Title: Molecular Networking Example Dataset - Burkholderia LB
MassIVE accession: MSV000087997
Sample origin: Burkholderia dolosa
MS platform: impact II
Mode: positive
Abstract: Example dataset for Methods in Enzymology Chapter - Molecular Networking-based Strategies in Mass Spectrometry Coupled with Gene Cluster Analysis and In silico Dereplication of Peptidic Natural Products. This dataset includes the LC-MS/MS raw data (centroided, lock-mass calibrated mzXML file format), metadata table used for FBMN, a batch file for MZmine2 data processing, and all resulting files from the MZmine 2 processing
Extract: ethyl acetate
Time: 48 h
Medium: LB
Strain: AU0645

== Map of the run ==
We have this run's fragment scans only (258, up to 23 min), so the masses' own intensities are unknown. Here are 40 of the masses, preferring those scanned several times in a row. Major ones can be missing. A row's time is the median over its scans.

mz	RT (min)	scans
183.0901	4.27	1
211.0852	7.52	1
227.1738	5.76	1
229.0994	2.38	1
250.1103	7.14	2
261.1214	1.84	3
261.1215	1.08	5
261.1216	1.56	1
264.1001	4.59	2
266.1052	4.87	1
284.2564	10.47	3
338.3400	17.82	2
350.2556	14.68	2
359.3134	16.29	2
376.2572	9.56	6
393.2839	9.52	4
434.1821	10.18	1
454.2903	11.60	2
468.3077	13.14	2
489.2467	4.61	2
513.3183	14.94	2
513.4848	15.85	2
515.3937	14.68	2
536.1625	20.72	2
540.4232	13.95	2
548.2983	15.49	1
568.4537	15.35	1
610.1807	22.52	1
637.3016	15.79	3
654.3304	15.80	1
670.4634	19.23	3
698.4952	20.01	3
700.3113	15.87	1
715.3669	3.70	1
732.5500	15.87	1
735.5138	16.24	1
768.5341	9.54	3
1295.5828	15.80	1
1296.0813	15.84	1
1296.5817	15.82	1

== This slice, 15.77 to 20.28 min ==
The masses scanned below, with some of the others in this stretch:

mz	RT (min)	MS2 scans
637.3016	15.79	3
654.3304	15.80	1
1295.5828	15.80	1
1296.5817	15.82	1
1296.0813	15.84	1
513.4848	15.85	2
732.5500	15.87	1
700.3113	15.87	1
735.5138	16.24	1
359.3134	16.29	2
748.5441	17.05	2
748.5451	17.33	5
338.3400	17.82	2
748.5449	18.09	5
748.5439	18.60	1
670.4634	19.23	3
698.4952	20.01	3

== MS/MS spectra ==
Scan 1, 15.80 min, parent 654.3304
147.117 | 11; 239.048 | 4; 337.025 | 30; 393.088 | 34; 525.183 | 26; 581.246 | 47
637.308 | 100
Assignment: Tentative composition C33H54NO8P2+. Confidence 0.77.
Peaks: 147.117 C11H15+; 525.183 C25H35O8P2+; 581.246 C29H43O8P2+ loss of C4H11N; 637.308 C33H51O8P2+ loss of NH3

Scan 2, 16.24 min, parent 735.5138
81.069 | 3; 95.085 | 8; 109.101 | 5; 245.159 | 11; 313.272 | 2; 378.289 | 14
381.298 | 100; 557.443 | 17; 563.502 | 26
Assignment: Tentative composition C39H76O10P+.
Peaks: 95.085 C7H11+; 109.101 C8H13+; 381.298 C23H41O4+; 563.502 C36H67O4+

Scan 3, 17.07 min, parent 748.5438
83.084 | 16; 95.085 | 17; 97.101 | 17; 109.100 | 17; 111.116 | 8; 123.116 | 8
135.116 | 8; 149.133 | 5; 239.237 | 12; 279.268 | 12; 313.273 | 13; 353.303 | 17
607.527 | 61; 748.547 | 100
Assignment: Tentative composition C40H79NO9P+. Confidence 0.52.
Peaks: 83.084 C6H11+; 95.085 C7H11+; 97.101 C7H13+; 109.100 C8H13+; 111.116 C8H15+; 123.116 C9H15+; 135.116 C10H15+; 149.133 C11H17+; 239.237 C16H31O+; 279.268 C19H35O+; 313.273 C19H37O3+; 353.303 C22H41O3+; 607.527 C38H71O5+; 748.547 C40H79NO9P+ precursor

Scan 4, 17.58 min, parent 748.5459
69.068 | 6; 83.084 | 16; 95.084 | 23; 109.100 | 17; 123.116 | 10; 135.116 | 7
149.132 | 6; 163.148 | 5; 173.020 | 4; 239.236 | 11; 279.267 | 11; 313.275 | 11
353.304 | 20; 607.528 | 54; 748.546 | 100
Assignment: Tentative composition C40H79NO9P+. Confidence 0.52.
Peaks: 69.068 C5H9+; 83.084 C6H11+; 95.084 C7H11+; 109.100 C8H13+; 123.116 C9H15+; 135.116 C10H15+; 149.132 C11H17+; 163.148 C12H19+; 173.020 C3H10O6P+; 239.236 C16H31O+; 279.267 C19H35O+; 313.275 C19H37O3+; 353.304 C22H41O3+; 607.528 C38H71O5+; 748.546 C40H79NO9P+ precursor

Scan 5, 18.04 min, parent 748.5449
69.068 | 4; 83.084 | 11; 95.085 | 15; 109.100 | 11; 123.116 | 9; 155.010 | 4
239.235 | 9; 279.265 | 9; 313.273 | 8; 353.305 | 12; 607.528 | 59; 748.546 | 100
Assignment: Tentative composition C40H79NO9P+. Confidence 0.52.
Peaks: 69.068 C5H9+; 83.084 C6H11+; 95.085 C7H11+; 109.100 C8H13+; 123.116 C9H15+; 155.010 C3H8O5P+; 239.235 C16H31O+; 279.265 C19H35O+; 313.273 C19H37O3+; 353.305 C22H41O3+; 607.528 C38H71O5+; 748.546 C40H79NO9P+ precursor

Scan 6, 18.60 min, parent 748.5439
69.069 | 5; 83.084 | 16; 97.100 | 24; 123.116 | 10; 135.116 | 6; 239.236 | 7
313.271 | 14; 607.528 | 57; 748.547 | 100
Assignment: Tentative composition C40H79NO9P+. Confidence 0.79.
Peaks: 69.069 C5H9+; 83.084 C6H11+; 97.100 C7H13+; 123.116 C9H15+; 135.116 C10H15+; 239.236 C16H31O+; 313.271 C19H37O3+; 607.528 C38H71O5+; 748.547 C40H79NO9P+ precursor

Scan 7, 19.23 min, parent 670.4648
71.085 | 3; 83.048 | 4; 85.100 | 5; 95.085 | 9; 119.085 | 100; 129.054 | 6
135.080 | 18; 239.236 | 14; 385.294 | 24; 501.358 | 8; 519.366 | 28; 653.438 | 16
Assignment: Tentative composition C40H64NO7+. Confidence 0.70.
Ranked candidates for C40H60O7 [M+NH4]+: CCCCCCCCCCCCCCCC(=O)OCC(O)C1OC(c2ccc(C)c(C)c2)OC2COC(c3ccc(C)c(C)c3)OC21 (in silico) (0.11); CCCCCCCCCCCCCCCC(=O)OC(CO)C1OC(c2ccc(C)c(C)c2)OC2COC(c3ccc(C)c(C)c3)OC21 (in silico) (0.03); other (0.86)
Peaks: 85.100 C6H13+; 95.085 C7H11+; 119.085 C9H11+; 129.054 C6H9O3+; 135.080 C9H11O+; 239.236 C16H31O+; 385.294 C22H41O5+; 501.358 C31H49O5+; 519.366 C31H51O6+; 653.438 C40H61O7+ loss of NH3

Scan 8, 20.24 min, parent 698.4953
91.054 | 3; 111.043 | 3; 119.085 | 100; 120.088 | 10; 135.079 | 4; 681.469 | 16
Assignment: Likely formula C42H64O7 ([M+NH4]+, ion C42H68NO7+). Confidence 0.72.
Ranked candidates for C42H64O7 [M+NH4]+: CCCCCCCCCCCCCCCCCC(=O)OCC(O)C1OC(c2ccc(C)c(C)c2)OC2COC(c3ccc(C)c(C)c3)OC21 (0.33); other (0.67)
Peaks: 119.085 C9H11+; 681.469 C42H65O7+ loss of NH3

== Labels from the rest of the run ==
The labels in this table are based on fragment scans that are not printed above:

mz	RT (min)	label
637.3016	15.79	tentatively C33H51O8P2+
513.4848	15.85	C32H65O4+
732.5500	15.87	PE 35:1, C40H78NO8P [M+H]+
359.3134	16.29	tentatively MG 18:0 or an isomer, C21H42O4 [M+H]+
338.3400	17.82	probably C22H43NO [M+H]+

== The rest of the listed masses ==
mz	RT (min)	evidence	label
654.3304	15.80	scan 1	tentatively C33H54NO8P2+
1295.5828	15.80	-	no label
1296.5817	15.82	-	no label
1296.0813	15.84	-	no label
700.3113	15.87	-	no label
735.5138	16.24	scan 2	tentatively C39H76O10P+
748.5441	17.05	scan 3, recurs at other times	tentatively C40H79NO9P+ (perhaps background, or a peak's tail)
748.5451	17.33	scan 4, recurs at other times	tentatively C40H79NO9P+ (perhaps background, or a peak's tail)
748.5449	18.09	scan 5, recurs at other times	tentatively C40H79NO9P+ (perhaps background, or a peak's tail)
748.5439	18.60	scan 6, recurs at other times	tentatively C40H79NO9P+ (perhaps background, or a peak's tail)
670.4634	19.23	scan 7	tentatively C40H64NO7+
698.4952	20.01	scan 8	probably C42H64O7 [M+NH4]+